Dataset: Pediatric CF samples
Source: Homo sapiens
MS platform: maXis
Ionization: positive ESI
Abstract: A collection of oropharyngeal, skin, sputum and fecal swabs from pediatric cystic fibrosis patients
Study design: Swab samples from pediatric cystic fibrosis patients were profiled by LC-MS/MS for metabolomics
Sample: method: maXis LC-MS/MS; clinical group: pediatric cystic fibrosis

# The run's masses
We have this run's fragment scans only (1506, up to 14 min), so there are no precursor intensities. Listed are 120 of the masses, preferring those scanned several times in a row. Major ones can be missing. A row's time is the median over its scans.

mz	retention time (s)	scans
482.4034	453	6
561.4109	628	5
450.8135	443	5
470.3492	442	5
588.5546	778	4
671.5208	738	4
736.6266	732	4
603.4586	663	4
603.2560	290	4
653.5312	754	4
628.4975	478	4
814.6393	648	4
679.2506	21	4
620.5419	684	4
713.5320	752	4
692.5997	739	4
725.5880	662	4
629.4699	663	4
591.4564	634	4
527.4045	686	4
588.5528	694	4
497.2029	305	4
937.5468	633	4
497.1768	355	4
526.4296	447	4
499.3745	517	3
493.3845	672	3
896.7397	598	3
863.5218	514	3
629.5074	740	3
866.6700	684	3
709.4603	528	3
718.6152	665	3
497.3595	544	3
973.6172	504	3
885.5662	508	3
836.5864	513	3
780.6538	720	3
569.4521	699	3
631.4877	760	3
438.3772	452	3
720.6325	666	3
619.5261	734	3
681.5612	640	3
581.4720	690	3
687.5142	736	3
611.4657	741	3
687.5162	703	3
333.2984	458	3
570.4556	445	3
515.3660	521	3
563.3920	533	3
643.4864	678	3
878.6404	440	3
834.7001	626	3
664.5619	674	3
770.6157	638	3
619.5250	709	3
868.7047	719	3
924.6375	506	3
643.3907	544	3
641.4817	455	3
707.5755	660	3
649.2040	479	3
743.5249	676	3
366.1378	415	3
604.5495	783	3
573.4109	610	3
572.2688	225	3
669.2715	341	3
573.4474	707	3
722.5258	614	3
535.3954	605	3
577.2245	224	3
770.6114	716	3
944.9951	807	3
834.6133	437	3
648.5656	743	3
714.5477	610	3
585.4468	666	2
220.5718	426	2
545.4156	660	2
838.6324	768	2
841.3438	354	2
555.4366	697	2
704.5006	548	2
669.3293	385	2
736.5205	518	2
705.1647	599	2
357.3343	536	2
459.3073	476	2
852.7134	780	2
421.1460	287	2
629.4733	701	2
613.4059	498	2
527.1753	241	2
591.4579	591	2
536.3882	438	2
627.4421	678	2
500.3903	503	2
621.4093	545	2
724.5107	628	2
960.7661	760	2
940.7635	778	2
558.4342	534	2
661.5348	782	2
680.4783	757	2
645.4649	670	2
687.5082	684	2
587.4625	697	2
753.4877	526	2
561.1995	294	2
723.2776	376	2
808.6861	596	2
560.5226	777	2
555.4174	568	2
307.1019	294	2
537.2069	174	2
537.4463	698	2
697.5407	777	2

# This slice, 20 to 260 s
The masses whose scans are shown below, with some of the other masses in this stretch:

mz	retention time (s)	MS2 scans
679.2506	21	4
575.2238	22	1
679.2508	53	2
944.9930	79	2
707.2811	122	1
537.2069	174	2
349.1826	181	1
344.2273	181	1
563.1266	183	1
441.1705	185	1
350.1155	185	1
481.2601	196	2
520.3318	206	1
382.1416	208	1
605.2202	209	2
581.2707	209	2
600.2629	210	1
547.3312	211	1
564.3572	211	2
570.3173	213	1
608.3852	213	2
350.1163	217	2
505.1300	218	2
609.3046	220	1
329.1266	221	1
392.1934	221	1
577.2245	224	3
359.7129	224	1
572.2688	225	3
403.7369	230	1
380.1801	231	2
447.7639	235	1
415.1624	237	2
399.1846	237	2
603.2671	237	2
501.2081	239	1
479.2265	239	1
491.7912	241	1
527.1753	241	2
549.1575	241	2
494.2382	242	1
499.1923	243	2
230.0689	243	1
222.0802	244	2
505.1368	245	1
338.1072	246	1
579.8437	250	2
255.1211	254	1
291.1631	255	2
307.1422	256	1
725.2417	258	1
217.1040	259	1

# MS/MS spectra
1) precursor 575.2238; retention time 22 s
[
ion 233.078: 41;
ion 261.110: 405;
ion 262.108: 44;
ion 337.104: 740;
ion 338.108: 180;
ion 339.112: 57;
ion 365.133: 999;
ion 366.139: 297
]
C31H36NaO9+; most likely C31H36O9 as [M+Na]+. No structure assigned. Confidence 0.80.
Peaks:
- 233.078 = C11H14NaO4+
- 261.110 = C13H18NaO4+
- 337.104 = C18H18NaO5+
- 365.133 = C20H22NaO5+

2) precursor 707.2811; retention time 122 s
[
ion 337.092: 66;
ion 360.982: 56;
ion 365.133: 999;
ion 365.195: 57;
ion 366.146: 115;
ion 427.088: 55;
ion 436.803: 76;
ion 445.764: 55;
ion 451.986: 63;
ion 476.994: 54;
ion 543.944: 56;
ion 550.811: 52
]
Tentatively Di(propylene glycol) dibenzoate, CC(COCC(C)OC(=O)c1ccccc1)OC(=O)c1ccccc1 (C20H22O5, [2M+Na]+). This ion alone may not settle the call. Confidence 0.51.
Peaks:
- 337.092 = C16H17O8+
- 365.195 = C20H29O6+
- 366.146 = C22H22O5+•

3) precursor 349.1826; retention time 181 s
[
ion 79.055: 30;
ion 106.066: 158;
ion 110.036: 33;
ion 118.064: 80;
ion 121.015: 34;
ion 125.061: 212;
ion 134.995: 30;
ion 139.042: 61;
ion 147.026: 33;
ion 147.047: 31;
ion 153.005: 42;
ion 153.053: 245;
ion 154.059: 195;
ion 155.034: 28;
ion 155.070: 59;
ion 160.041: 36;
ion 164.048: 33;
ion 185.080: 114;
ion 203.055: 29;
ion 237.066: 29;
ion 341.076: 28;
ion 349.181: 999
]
Best ion formula, uncertain: C14H30NaO8+. This ion alone may not settle the call.

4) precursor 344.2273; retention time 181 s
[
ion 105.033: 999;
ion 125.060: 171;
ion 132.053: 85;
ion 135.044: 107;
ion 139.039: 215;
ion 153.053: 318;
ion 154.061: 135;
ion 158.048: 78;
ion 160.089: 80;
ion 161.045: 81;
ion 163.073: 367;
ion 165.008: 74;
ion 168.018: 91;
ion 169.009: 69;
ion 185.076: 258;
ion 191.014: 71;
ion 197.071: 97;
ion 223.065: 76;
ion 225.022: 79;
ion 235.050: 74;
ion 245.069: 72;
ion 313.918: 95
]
Tentatively heptaethylene glycol, OCCOCCOCCOCCOCCOCCOCCO (C14H30O8, [M+NH4]+). A better scan would help confirm this. Confidence 0.55.
Structure candidates for C14H30O8 [M+NH4]+, most likely first:
- 0.55 heptaethylene glycol, OCCOCCOCCOCCOCCOCCOCCO
- 0.45 not listed
Peaks:
- 105.033 = C7H5O+
- 125.060 = C7H9O2+
- 135.044 = C8H7O2+
- 139.039 = C7H7O3+
- 154.061 = C8H10O3+•

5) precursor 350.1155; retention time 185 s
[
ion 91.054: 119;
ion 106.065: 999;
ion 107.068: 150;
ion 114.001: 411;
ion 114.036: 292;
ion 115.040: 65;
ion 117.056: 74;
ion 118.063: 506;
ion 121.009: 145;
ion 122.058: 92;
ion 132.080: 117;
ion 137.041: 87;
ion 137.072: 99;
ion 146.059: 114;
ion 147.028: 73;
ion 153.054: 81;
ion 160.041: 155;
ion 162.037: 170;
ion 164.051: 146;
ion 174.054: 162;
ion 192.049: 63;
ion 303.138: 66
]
Tentatively Ampicillin, CC1(C)SC2C(NC(=O)C(N)c3ccccc3)C(=O)N2C1C(=O)O or a related isomer (C16H19N3O4S, [M+H]+). A better scan would help confirm this. Confidence 0.58.
Peaks:
- 91.054 = C7H7+
- 106.065 = C7H8N+
- 114.001 = C4H4NOS+
- 132.080 = C9H10N+
- 137.041 = C8H9S+
- 146.059 = C9H8NO+
- 153.054 = C8H9O3+
- 160.041 = C6H10NO2S+
- 162.037 = C9H8NS+
- 174.054 = C10H8NO2+

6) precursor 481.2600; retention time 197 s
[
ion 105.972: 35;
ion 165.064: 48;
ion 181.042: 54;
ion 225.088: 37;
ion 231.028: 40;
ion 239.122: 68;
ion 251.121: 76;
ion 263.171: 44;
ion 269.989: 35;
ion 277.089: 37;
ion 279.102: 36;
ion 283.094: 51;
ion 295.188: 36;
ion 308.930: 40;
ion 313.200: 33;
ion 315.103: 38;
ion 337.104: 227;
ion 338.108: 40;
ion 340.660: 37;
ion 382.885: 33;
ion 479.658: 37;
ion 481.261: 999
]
Best ion formula, uncertain: C20H42NaO11+. This ion alone may not settle the call.

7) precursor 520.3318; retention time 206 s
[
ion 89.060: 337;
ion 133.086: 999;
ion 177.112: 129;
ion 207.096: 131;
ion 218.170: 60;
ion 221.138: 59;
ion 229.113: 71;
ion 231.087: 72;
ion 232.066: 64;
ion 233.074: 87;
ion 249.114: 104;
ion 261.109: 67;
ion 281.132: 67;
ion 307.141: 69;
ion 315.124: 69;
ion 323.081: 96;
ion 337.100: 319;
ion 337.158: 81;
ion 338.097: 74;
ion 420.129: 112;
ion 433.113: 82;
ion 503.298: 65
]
[M+NH4]+ of C22H46O12, probably undecaethylene glycol, OCCOCCOCCOCCOCCOCCOCCOCCOCCOCCOCCO. Confidence 0.83. Likely class: Organooxygen compounds.
Structure candidates for C22H46O12 [M+NH4]+, most likely first:
- 0.83 undecaethylene glycol, OCCOCCOCCOCCOCCOCCOCCOCCOCCOCCOCCO
- 0.17 not listed
Peaks:
- 89.060 = C4H9O2+
- 133.086 = C6H13O3+
- 177.112 = C8H17O4+
- 221.138 = C10H21O5+
- 232.066 = C5H14NO9+

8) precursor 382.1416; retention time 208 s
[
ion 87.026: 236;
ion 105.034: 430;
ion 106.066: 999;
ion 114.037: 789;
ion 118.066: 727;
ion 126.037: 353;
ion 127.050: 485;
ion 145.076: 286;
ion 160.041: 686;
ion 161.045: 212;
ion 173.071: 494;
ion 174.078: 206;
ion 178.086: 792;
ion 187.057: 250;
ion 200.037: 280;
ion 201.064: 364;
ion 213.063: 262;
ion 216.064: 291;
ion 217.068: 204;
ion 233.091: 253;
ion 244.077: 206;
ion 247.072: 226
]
Best ion formula, uncertain: C17H24N3O5S+. A better scan would help confirm this. Confidence 0.74.
Peaks:
- 87.026 = C4H7S+
- 106.066 = C7H8N+
- 114.037 = C5H8NS+
- 118.066 = C8H8N+
- 126.037 = C6H8NS+
- 127.050 = C5H7N2O2+
- 145.076 = C9H9N2+
- 173.071 = C10H9N2O+
- 174.078 = C10H10N2O+•
- 178.086 = C10H12NO2+
- 187.057 = C12H11S+
- 200.037 = C8H10NO3S+
- 213.063 = C9H11NO5+•
- 217.068 = C13H13OS+
- 233.091 = C12H13N2O3+
- 244.077 = C14H14NOS+
- 247.072 = C15H9N3O+•

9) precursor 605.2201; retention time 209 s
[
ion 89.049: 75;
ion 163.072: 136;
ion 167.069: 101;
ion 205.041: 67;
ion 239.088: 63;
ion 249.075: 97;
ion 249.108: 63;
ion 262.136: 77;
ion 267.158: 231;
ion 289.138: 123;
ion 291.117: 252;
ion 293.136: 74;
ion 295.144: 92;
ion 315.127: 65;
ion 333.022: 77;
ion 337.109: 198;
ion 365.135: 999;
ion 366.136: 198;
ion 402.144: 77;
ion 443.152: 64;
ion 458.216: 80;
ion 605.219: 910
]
Tentatively Lyoniresinol 9'-glucoside, COc1cc(C2c3c(cc(OC)c(O)c3OC)CC(CO)C2COC2OC(CO)C(O)C(O)C2O)cc(OC)c1O or a related isomer (C28H38O13, [M+Na]+). A better scan would help confirm this. Confidence 0.56.
Peaks:
- 163.072 = C8H12NaO2+
- 239.088 = C10H16NaO5+
- 249.075 = C13H13O5+
- 249.108 = C12H18NaO4+
- 267.158 = C15H23O4+
- 291.117 = C23H15+
- 293.136 = C14H22NaO5+
- 315.127 = C11H23O10+
- 337.109 = C11H22NaO10+
- 365.135 = C20H22NaO5+
- 605.219 = precursor

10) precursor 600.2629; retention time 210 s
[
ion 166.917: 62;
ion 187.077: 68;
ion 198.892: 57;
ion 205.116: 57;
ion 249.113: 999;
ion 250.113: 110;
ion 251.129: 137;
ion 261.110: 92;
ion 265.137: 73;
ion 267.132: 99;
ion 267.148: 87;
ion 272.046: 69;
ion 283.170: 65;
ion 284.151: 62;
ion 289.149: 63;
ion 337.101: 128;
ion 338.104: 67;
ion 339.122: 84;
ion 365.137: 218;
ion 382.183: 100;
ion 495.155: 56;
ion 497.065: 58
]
Comes out with scan 9, and the two masses fit one molecule, C28H38O13, as [M+Na]+ there and [M+NH4]+ here. Tentatively Lyoniresinol 9'-glucoside, COc1cc(C2c3c(cc(OC)c(O)c3OC)CC(CO)C2COC2OC(CO)C(O)C(O)C2O)cc(OC)c1O or a related isomer (C28H38O13, [M+NH4]+). Confidence 0.52. Likely class: Lignan glycosides. A better scan would help confirm this.
Peaks:
- 249.113 = C14H17O4+
- 251.129 = C17H17NO+•
- 261.110 = C15H17O4+
- 337.101 = C12H19NO10+•

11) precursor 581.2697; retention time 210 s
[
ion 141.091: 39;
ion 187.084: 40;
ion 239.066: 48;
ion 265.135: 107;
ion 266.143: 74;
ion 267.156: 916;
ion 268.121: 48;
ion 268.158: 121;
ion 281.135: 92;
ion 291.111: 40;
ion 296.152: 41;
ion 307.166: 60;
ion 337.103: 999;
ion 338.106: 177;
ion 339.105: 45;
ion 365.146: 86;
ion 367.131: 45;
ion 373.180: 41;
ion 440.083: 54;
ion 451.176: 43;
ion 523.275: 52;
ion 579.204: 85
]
C31H42NaO9+; most likely C31H42O9 as [M+Na]+. No structure assigned. A better scan would help confirm this. Confidence 0.72.
Peaks:
- 267.156 = C13H24NaO4+
- 281.135 = C13H22NaO5+
- 307.166 = C19H24NaO2+
- 337.103 = C18H18NaO5+

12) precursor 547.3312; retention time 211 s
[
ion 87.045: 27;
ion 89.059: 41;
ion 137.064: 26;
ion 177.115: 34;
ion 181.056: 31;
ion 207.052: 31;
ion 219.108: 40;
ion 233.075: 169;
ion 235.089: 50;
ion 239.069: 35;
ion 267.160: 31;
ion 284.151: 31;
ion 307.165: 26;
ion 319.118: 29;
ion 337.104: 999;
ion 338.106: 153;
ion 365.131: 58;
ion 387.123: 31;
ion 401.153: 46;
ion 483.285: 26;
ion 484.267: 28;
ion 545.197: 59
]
Best ion formula, uncertain: C24H51O13+. This ion alone may not settle the call. Much of the strong signal is not assigned to this ion.

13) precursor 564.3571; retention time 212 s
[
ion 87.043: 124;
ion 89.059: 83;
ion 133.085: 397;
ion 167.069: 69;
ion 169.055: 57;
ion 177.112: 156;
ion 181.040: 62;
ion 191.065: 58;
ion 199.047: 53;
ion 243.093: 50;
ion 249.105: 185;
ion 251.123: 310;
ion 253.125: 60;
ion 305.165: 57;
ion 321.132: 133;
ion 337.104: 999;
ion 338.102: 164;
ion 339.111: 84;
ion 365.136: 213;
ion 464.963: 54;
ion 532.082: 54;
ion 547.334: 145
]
The ion is C24H54NO13+. A better scan would help confirm this. Much of the strong signal is not assigned to this ion.

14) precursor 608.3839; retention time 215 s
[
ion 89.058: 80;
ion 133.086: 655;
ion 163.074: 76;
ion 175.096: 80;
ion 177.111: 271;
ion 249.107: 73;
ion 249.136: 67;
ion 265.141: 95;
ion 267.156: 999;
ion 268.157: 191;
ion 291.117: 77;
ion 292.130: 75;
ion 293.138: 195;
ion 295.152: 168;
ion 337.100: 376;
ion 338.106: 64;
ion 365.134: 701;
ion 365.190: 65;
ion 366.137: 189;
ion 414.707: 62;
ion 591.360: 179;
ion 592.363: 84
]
Best ion formula, uncertain: C26H58NO14+.

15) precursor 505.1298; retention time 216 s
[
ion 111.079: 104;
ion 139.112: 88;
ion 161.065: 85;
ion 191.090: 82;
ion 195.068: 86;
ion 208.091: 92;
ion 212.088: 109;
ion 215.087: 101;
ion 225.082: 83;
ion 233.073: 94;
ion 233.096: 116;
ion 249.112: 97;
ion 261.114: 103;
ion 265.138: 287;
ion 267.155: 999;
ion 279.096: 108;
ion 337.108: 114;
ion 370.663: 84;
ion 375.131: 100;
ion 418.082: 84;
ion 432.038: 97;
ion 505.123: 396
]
Best ion formula, uncertain: C22H26NaO12+. A better scan would help confirm this.

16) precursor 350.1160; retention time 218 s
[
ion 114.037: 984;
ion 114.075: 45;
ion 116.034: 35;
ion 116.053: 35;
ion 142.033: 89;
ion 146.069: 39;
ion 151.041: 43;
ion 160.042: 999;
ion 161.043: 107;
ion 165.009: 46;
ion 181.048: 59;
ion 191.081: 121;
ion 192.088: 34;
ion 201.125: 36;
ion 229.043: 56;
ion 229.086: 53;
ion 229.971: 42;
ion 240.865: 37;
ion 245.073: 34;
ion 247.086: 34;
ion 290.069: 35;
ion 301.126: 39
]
C16H20N3O4S+; most likely C16H19N3O4S as [M+H]+. No structure assigned. Confidence 0.92.
Peaks:
- 114.037 = C5H8NS+
- 160.042 = C6H10NO2S+
- 191.081 = C10H11N2O2+
- 229.043 = C12H9N2OS+
- 229.086 = C14H13O3+

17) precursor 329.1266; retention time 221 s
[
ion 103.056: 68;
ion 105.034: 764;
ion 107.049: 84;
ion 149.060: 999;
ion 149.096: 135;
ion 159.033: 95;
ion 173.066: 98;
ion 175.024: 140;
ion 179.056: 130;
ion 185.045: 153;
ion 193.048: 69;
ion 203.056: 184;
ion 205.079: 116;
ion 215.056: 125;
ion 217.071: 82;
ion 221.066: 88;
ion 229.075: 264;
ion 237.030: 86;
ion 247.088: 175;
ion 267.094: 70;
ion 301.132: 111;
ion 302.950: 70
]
Losses from the precursor: CO to 301.132. Low-mass fragments fit 149.096 C10H13O+, 107.049 C7H7O+. Formula: undetermined. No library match.

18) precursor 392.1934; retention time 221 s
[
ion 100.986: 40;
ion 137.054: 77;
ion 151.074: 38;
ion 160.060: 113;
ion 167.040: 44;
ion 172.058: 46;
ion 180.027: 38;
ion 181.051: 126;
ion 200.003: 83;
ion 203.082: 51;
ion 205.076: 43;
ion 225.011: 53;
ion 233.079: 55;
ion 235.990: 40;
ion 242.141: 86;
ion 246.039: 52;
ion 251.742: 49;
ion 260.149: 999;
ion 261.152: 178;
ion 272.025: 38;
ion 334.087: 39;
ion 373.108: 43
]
C18H26N5O5+; most likely C18H25N5O5 as [M+H]+. No structure assigned. A better scan would help confirm this. Confidence 0.79.
Structure candidates for C18H25N5O5 [M+H]+, most likely first:
- 0.14 CCCCCC(O)c1cnc2c3ncn(C4OC(CO)C(O)C4O)c3ncn12 (in silico)
- 0.08 CCCCCC(O)C#Cc1nc(N)c2ncn(C3OC(CO)C(O)C3O)c2n1
- 0.78 not listed
Peaks:
- 160.060 = C6H10NO4+
- 203.082 = C11H11N2O2+
- 205.076 = C14H9N2+
- 246.039 = C12H8NO5+
- 260.149 = C13H18N5O+

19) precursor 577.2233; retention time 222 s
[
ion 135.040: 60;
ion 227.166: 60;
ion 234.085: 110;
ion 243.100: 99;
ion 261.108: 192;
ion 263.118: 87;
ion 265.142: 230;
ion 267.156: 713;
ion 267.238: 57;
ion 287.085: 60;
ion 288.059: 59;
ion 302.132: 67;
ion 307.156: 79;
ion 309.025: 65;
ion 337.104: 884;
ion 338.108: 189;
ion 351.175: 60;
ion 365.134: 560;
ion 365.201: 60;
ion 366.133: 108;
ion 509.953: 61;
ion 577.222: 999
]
C27H38NaO12+; most likely C27H38O12 as [M+Na]+. No structure assigned. This ion alone may not settle the call. Confidence 0.80.
Peaks:
- 234.085 = C11H15NaO4+•
- 243.100 = C15H15O3+
- 261.108 = C13H18NaO4+
- 265.142 = C15H21O4+
- 267.156 = C13H24NaO4+
- 337.104 = C18H18NaO5+
- 351.175 = C17H28NaO6+
- 365.134 = C20H22NaO5+
- 577.222 = precursor

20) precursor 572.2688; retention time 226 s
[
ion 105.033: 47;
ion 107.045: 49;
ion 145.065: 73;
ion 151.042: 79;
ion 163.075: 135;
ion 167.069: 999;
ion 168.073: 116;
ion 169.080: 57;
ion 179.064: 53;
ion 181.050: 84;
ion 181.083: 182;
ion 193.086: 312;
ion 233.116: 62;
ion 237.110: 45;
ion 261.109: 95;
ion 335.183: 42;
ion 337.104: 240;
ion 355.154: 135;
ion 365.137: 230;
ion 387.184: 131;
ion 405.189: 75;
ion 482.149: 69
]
Comes out with scan 19, and the two masses fit one molecule, C27H38O12, as [M+Na]+ there and [M+NH4]+ here. Tentatively Ssioriside, COc1cc(CC(CO)C(COC2OCC(O)C(O)C2O)Cc2cc(OC)c(O)c(OC)c2)cc(OC)c1O or a related isomer (C27H38O12, [M+NH4]+). Confidence 0.51. Likely class: Lignan glycosides.
Structure candidates for C27H38O12 [M+NH4]+, most likely first:
- 0.37 Ssioriside, COc1cc(CC(CO)C(COC2OCC(O)C(O)C2O)Cc2cc(OC)c(O)c(OC)c2)cc(OC)c1O
- 0.63 not listed
Peaks:
- 105.033 = C7H5O+
- 145.065 = C10H9O+
- 163.075 = C10H11O2+
- 167.069 = C9H11O3+
- 181.050 = C9H9O4+
- 193.086 = C11H13O3+
- 233.116 = C14H17O3+
- 237.110 = C13H17O4+
- 335.183 = C19H27O5+
- 387.184 = C15H31O11+
- 405.189 = C22H29O7+

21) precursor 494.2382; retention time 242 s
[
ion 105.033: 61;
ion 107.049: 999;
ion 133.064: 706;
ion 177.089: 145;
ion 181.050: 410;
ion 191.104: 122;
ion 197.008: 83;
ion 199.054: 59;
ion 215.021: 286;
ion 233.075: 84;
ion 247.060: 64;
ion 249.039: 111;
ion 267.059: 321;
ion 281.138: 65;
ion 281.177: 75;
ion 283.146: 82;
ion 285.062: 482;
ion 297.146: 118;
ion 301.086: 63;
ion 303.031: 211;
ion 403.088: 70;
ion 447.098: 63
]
The ion is C25H36NO9+. Confidence 0.91.
Peaks:
- 105.033 = C7H5O+
- 107.049 = C7H7O+
- 133.064 = C9H9O+
- 197.008 = C8H5O6+
- 247.060 = C13H11O5+
- 249.039 = C12H9O6+
- 281.138 = C15H21O5+
- 283.146 = C22H19+
- 297.146 = C19H21O3+

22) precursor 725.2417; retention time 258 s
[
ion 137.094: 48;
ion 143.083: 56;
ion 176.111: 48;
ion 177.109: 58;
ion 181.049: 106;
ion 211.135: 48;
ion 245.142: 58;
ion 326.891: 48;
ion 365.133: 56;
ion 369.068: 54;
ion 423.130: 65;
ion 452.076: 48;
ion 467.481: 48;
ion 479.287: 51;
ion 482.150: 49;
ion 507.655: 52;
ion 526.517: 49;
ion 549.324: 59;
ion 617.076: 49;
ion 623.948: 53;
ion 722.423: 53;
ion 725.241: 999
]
Best ion formula, uncertain: C35H42NaO15+. This ion alone may not settle the call.

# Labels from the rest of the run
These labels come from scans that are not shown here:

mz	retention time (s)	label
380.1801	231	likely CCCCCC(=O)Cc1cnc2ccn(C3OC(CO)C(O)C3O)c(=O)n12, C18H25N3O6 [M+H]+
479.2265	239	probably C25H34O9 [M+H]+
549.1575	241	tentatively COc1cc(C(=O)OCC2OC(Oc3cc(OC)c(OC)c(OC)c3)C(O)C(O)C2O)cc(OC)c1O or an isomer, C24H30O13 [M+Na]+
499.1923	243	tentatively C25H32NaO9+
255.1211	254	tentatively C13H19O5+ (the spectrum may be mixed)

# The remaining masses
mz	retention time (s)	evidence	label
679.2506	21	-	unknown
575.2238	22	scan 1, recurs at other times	probably C31H36O9 [M+Na]+ (perhaps background, or a peak's tail)
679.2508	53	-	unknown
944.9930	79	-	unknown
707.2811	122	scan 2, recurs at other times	tentatively Di(propylene glycol) dibenzoate, C20H22O5 [2M+Na]+, usually a lab contaminant (perhaps background, or a peak's tail)
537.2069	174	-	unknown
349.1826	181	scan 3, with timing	probably [M+Na]+ of the molecule that gives 344.2273 (tentatively heptaethylene glycol), usually a lab contaminant
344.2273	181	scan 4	tentatively heptaethylene glycol, C14H30O8 [M+NH4]+, usually a lab contaminant
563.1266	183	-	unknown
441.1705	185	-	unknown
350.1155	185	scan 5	tentatively Ampicillin or an isomer, C16H19N3O4S [M+H]+
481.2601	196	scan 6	tentatively C20H42NaO11+
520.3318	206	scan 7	likely undecaethylene glycol, C22H46O12 [M+NH4]+, usually a lab contaminant
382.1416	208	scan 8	tentatively C17H24N3O5S+
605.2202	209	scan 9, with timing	probably [M+Na]+ of the molecule that gives 600.2629 (tentatively Lyoniresinol 9'-glucoside or an isomer)
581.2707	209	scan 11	probably C31H42O9 [M+Na]+
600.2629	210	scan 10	tentatively Lyoniresinol 9'-glucoside or an isomer, C28H38O13 [M+NH4]+
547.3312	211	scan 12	tentatively C24H51O13+ (the spectrum may be mixed)
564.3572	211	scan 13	probably C24H54NO13+ (the spectrum may be mixed)
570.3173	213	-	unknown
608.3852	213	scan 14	tentatively C26H58NO14+
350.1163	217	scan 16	probably C16H19N3O4S [M+H]+
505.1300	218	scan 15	tentatively C22H26NaO12+
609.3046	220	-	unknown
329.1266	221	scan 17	unknown
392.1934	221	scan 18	probably C18H25N5O5 [M+H]+
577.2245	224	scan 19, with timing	probably [M+Na]+ of the molecule that gives 572.2688 (tentatively Ssioriside or an isomer)
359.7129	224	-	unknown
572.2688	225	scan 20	tentatively Ssioriside or an isomer, C27H38O12 [M+NH4]+
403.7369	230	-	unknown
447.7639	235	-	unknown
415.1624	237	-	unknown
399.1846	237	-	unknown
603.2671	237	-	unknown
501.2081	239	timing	probably [M+Na]+ of the molecule that gives 479.2265 (C25H34O9)
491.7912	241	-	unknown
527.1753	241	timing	probably [M+H]+ of the molecule that gives 549.1575 (C24H30O13)
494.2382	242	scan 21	C25H36NO9+
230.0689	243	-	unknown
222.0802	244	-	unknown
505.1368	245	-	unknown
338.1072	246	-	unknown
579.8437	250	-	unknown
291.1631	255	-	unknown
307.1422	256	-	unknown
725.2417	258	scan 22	tentatively C35H42NaO15+
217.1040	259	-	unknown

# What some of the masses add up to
- At 181 s, 2 masses probably come from one molecule, tentatively heptaethylene glycol (C14H30O8), usually a lab contaminant: 344.2273 [M+NH4]+ and 349.1826 [M+Na]+.
- At 210 s, 2 masses probably come from one molecule, tentatively Lyoniresinol 9'-glucoside or an isomer (C28H38O13): 600.2629 [M+NH4]+ and 605.2202 [M+Na]+.
- At 225 s, 2 masses probably come from one molecule, tentatively Ssioriside or an isomer (C27H38O12): 572.2688 [M+NH4]+ and 577.2245 [M+Na]+.
- At 239 s, 2 masses probably come from one molecule, C25H34O9: 479.2265 [M+H]+ and 501.2081 [M+Na]+.
- At 241 s, 2 masses probably come from one molecule, tentatively COc1cc(C(=O)OCC2OC(Oc3cc(OC)c(OC)c(OC)c3)C(O)C(O)C2O)cc(OC)c1O or an isomer (C24H30O13): 549.1575 [M+Na]+ and 527.1753 [M+H]+.